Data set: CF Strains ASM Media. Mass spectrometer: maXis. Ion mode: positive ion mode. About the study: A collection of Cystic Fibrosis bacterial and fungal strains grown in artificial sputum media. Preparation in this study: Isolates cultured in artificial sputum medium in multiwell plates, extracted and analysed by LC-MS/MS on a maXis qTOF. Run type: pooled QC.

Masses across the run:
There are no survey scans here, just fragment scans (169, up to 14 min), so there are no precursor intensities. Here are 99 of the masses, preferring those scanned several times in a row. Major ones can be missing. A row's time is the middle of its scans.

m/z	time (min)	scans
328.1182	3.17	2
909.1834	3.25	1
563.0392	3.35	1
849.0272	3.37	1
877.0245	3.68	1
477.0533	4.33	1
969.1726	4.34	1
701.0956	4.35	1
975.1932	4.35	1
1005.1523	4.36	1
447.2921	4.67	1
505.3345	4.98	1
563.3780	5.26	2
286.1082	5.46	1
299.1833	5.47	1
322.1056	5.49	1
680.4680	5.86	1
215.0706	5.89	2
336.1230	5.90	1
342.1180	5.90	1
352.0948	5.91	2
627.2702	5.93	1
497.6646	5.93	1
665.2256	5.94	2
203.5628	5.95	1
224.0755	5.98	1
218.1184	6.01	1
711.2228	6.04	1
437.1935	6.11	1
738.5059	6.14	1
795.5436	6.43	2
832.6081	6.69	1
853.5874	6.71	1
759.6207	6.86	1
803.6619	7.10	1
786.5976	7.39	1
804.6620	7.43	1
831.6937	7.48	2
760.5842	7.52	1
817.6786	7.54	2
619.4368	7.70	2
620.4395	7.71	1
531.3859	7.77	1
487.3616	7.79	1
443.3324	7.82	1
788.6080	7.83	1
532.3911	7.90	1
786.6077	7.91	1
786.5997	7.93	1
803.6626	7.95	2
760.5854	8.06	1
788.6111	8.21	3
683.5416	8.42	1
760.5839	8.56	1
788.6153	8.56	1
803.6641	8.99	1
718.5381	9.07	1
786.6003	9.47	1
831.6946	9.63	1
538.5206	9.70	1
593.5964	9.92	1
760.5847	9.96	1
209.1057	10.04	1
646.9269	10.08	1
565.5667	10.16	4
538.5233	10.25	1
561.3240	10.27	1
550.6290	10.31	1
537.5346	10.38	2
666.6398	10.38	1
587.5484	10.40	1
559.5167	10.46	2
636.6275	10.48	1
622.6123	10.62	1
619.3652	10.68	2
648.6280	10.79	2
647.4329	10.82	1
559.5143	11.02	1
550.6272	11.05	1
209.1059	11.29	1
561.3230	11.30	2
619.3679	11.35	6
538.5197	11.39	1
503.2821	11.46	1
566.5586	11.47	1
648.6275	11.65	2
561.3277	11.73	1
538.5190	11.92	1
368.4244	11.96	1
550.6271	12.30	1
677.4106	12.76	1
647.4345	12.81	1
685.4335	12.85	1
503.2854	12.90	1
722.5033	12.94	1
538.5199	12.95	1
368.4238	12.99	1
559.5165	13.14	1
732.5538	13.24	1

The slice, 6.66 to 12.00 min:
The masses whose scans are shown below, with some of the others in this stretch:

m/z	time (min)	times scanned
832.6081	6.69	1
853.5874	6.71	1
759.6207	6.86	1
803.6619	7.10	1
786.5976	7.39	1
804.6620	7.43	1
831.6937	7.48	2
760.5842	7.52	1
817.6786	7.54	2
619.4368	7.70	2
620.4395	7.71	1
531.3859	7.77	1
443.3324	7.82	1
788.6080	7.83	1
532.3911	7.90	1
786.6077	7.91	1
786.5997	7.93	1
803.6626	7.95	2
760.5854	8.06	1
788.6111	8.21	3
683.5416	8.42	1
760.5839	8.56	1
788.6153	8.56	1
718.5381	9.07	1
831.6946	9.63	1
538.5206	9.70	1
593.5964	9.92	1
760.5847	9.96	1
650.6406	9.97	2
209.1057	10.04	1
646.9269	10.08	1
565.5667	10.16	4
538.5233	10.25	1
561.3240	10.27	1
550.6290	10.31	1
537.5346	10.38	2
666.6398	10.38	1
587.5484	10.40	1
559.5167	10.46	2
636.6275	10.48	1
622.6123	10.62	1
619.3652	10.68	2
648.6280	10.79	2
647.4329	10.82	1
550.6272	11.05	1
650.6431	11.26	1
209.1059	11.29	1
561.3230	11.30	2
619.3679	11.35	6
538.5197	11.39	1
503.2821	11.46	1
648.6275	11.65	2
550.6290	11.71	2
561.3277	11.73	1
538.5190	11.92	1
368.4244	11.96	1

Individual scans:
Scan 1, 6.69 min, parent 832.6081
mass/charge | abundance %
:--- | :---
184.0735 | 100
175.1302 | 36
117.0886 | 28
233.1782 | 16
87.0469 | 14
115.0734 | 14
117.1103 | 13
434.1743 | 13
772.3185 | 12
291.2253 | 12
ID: Tentatively the lipid PS 39:1 (C45H86NO10P, [M+H]+).

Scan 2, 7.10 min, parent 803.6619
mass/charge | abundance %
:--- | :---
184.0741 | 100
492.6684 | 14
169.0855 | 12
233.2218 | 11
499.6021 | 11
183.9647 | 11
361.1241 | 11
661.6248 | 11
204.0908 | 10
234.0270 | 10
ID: Composition C45H92N2O7P+; not identified further. This scan alone may not settle the call.
Peak formulas, by exact mass: m/z 169.0855 C9H13O3+; m/z 183.9647 C2H3NO7P+; m/z 184.0741 C5H15NO4P+; m/z 233.2218 C12H29N2O2+

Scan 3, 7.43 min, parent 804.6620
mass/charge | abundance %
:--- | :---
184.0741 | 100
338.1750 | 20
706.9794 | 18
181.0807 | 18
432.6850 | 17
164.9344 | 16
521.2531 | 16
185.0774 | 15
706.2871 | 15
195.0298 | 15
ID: Ion formula probably C45H92N2O7P+. What was isolated is the M+1 isotope of that ion.

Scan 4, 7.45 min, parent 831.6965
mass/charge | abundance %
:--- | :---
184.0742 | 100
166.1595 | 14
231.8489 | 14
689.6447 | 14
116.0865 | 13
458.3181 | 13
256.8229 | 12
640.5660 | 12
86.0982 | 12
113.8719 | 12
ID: Ion formula probably C47H96N2O7P+.
Peak formulas, by exact mass: m/z 166.1595 C11H20N+

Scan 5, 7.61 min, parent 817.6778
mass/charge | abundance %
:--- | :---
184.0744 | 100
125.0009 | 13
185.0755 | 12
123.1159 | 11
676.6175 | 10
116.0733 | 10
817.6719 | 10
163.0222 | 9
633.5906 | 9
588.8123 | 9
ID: Likely the lipid PC O-38:2 (C46H90NO7P, [M+NH4]+).
Peak formulas, by exact mass: m/z 123.1159 C9H15+; m/z 125.0009 C2H6O4P+; m/z 817.6719 C46H94N2O7P+ (precursor)

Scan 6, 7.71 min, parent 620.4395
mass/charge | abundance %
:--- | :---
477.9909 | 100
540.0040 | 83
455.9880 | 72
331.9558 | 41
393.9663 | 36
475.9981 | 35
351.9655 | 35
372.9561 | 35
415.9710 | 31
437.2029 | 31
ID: Ion formula probably C32H62NO10+. The call may need more than this one scan. Some main peaks are unassigned, so the spectrum may be mixed.

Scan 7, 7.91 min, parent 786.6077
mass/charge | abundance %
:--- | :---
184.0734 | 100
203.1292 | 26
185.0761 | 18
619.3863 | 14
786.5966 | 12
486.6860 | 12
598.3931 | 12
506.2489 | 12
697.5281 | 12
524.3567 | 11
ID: Ion formula probably C44H85NO8P+. This scan alone may not settle the call.
Peak formulas, by exact mass: m/z 184.0734 C5H15NO4P+; m/z 203.1292 C10H19O4+; m/z 697.5281 C44H74O4P+

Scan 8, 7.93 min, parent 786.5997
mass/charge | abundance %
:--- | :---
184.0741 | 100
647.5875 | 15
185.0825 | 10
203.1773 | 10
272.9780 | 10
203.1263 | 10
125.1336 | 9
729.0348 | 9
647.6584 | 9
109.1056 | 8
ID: Ion formula probably C44H85NO8P+. Class: Glycerophospholipids.
Peak formulas, by exact mass: m/z 125.1336 C9H17+; m/z 184.0741 C5H15NO4P+; m/z 203.1263 C10H19O4+

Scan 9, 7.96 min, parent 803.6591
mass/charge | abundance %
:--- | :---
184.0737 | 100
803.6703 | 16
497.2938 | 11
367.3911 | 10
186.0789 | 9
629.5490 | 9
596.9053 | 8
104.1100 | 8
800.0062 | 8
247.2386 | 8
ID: Ion formula probably C45H92N2O7P+.
Peak formulas, by exact mass: m/z 184.0737 C5H15NO4P+; m/z 247.2386 C13H31N2O2+; m/z 367.3911 C25H51O+; m/z 803.6703 C45H92N2O7P+ (precursor)

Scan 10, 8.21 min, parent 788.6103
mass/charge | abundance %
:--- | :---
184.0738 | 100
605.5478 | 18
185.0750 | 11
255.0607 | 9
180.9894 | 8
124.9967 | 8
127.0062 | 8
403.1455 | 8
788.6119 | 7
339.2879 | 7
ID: Tentatively the lipid PC 36:1 (C44H86NO8P, [M+H]+).
Peak formulas, by exact mass: m/z 180.9894 C4H6O6P+; m/z 184.0738 C5H15NO4P+; m/z 339.2879 C21H39O3+; m/z 605.5478 C39H73O4+; m/z 788.6119 C44H87NO8P+ (precursor)

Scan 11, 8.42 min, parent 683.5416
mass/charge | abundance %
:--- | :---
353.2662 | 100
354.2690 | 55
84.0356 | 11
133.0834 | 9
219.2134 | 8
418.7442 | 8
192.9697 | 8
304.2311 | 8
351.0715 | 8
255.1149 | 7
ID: Composition C38H76NaO8+; not identified further. This scan alone may not settle the call.

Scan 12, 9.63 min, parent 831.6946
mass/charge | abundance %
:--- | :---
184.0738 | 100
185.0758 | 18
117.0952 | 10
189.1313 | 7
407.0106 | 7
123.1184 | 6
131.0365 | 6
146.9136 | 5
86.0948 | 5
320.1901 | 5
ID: Ion formula probably C47H96N2O7P+. Class: Glycerophospholipids.
Peak formulas, by exact mass: m/z 184.0738 C5H15NO4P+

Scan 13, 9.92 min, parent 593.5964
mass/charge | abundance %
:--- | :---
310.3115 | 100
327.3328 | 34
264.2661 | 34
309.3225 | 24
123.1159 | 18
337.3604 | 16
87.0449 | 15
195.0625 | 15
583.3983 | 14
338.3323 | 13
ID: Ion formula probably C38H77N2O2+.

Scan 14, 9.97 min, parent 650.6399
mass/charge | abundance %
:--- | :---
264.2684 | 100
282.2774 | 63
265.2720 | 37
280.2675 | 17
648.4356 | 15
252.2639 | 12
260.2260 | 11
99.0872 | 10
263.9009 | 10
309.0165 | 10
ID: Composition C42H84NO3+; not identified further. Class: Sphingolipids. This scan alone may not settle the call.
Peak formulas, by exact mass: m/z 264.2684 C18H34N+; m/z 282.2774 C18H36NO+

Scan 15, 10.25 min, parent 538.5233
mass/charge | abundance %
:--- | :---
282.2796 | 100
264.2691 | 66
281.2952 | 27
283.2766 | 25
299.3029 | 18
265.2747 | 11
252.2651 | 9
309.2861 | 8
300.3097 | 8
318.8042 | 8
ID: Tentatively the lipid Cer 34:1;O2 (C34H67NO3, [M+H]+).
Peak formulas, by exact mass: m/z 264.2691 C18H34N+; m/z 282.2796 C18H36NO+

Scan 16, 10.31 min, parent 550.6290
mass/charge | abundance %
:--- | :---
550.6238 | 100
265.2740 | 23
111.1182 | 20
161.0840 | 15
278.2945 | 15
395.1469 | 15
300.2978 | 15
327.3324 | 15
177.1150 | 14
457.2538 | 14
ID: Ion formula probably C38H80N+. Some main peaks are unassigned, so the spectrum may be mixed.

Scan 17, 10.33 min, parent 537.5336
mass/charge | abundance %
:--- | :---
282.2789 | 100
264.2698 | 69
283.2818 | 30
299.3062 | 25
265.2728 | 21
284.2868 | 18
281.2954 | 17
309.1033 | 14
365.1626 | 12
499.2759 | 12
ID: Ion C34H69N2O2+, likely [M+H]+ of C34H68N2O2; structure open. This scan alone may not settle the call.
Peak formulas, by exact mass: m/z 264.2698 C18H34N+; m/z 281.2954 C18H37N2+; m/z 282.2789 C18H36NO+; m/z 299.3062 C18H39N2O+
Ranked candidates for C34H68N2O2 [M+H]+: N-[2-(hexadecanoylamino)ethyl]hexadecanamide, CCCCCCCCCCCCCCCC(=O)NCCNC(=O)CCCCCCCCCCCCCCC (28%); something else (72%)

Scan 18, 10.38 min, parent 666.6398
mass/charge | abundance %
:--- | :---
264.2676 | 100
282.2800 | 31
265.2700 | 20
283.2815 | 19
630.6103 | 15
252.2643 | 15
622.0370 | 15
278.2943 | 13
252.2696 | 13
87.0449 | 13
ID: Likely the lipid Cer 42:1;O3 (C42H83NO4, [M+H]+).

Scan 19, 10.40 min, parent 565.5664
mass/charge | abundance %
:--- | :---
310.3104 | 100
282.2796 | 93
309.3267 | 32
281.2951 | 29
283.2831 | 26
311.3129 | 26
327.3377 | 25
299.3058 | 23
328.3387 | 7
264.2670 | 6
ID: [M+H]+ of C36H72N2O2; probably N-[2-(hexadecanoylamino)ethyl]octadecanamide, CCCCCCCCCCCCCCCCCC(=O)NCCNC(=O)CCCCCCCCCCCCCCC or a near isomer.
Peak formulas, by exact mass: m/z 264.2670 C18H34N+; m/z 281.2951 C18H37N2+; m/z 282.2796 C18H36NO+; m/z 299.3058 C18H39N2O+; m/z 309.3267 C20H41N2+; m/z 310.3104 C20H40NO+; m/z 327.3377 C20H43N2O+

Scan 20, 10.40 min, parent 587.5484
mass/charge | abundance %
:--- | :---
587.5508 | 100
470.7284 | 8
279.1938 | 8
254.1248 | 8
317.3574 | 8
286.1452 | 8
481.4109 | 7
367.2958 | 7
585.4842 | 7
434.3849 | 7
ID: Composition C36H72N2NaO2+; not identified further. This ion alone may not settle the call.

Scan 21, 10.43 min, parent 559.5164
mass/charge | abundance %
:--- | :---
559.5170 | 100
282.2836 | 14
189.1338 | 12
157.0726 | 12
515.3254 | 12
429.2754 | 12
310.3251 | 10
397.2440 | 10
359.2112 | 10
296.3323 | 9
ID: Ion formula probably C34H68N2NaO2+. This ion alone may not settle the call.

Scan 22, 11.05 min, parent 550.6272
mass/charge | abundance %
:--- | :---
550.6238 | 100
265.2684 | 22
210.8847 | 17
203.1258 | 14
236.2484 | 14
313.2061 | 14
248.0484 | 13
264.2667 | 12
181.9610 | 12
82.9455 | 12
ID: Ion formula probably C38H80N+. This scan alone may not settle the call. Some main peaks are unassigned, so the spectrum may be mixed.

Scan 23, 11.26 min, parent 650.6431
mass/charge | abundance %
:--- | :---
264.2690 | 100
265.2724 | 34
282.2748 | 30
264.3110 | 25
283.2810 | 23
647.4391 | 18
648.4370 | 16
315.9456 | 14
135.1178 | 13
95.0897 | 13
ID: Likely the lipid Cer 42:1;O2 (C42H83NO3, [M+H]+). Some main peaks are unassigned, so the spectrum may be mixed.

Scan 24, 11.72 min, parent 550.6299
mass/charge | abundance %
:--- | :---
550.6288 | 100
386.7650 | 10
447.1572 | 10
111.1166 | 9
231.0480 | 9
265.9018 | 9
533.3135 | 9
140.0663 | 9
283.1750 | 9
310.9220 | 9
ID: Ion formula probably C38H80N+. This scan alone may not settle the call.

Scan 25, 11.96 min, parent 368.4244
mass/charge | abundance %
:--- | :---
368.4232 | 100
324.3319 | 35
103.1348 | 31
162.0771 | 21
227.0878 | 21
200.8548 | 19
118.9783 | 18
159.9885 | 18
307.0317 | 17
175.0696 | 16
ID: Ion formula probably C25H54N+. This scan alone may not settle the call. Some main peaks are unassigned, so the spectrum may be mixed.

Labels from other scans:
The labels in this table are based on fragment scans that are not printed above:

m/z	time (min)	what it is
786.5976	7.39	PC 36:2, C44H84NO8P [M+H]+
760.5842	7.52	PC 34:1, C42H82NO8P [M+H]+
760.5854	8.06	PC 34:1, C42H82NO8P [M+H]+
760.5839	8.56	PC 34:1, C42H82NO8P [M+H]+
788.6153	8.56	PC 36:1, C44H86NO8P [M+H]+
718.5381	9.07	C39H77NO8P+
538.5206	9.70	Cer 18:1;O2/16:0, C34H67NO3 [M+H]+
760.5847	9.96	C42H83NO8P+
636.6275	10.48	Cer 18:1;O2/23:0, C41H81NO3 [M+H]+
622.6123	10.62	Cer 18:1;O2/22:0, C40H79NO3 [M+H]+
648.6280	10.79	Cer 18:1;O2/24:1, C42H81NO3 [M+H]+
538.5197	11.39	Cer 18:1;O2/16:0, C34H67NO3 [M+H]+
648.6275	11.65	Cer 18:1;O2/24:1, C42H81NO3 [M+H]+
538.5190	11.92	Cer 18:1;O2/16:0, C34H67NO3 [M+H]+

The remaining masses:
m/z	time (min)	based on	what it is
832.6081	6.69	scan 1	tentatively PS 39:1, C45H86NO10P [M+H]+
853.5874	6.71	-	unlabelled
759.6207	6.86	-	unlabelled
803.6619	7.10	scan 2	probably C45H92N2O7P+
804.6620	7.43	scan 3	perhaps an isotope peak of C45H92N2O7P+
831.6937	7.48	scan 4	tentatively C47H96N2O7P+
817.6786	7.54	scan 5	likely PC O-38:2, C46H90NO7P [M+NH4]+
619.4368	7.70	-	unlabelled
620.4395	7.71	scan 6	tentatively C32H62NO10+ (the spectrum may be mixed)
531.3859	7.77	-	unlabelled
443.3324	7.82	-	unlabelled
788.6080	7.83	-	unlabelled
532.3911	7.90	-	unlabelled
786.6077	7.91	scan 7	tentatively C44H85NO8P+
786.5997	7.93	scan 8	tentatively C44H85NO8P+
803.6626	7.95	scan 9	tentatively C45H92N2O7P+
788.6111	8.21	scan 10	tentatively PC 36:1, C44H86NO8P [M+H]+
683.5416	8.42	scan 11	probably C38H76NaO8+
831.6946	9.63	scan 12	tentatively C47H96N2O7P+
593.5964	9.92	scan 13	tentatively C38H77N2O2+
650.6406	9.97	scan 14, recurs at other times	probably C42H84NO3+ (perhaps background, or a peak's tail)
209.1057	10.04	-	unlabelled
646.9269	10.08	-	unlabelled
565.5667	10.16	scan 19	likely N-[2-(hexadecanoylamino)ethyl]octadecanamide or an isomer, C36H72N2O2 [M+H]+, usually a lab contaminant
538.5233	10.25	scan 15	tentatively Cer 34:1;O2, C34H67NO3 [M+H]+
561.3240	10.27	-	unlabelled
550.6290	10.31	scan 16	tentatively C38H80N+ (the spectrum may be mixed)
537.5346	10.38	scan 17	probably C34H68N2O2 [M+H]+
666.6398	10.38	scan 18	likely Cer 42:1;O3, C42H83NO4 [M+H]+
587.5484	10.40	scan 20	probably C36H72N2NaO2+
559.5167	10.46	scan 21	tentatively C34H68N2NaO2+
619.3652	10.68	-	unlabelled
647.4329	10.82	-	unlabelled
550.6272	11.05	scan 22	tentatively C38H80N+ (the spectrum may be mixed)
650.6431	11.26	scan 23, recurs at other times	likely Cer 42:1;O2, C42H83NO3 [M+H]+ (the spectrum may be mixed) (perhaps background, or a peak's tail)
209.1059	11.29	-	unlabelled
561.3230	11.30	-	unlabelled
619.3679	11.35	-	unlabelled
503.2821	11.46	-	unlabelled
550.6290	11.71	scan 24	tentatively C38H80N+
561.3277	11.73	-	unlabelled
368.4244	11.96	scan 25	tentatively C25H54N+ (the spectrum may be mixed)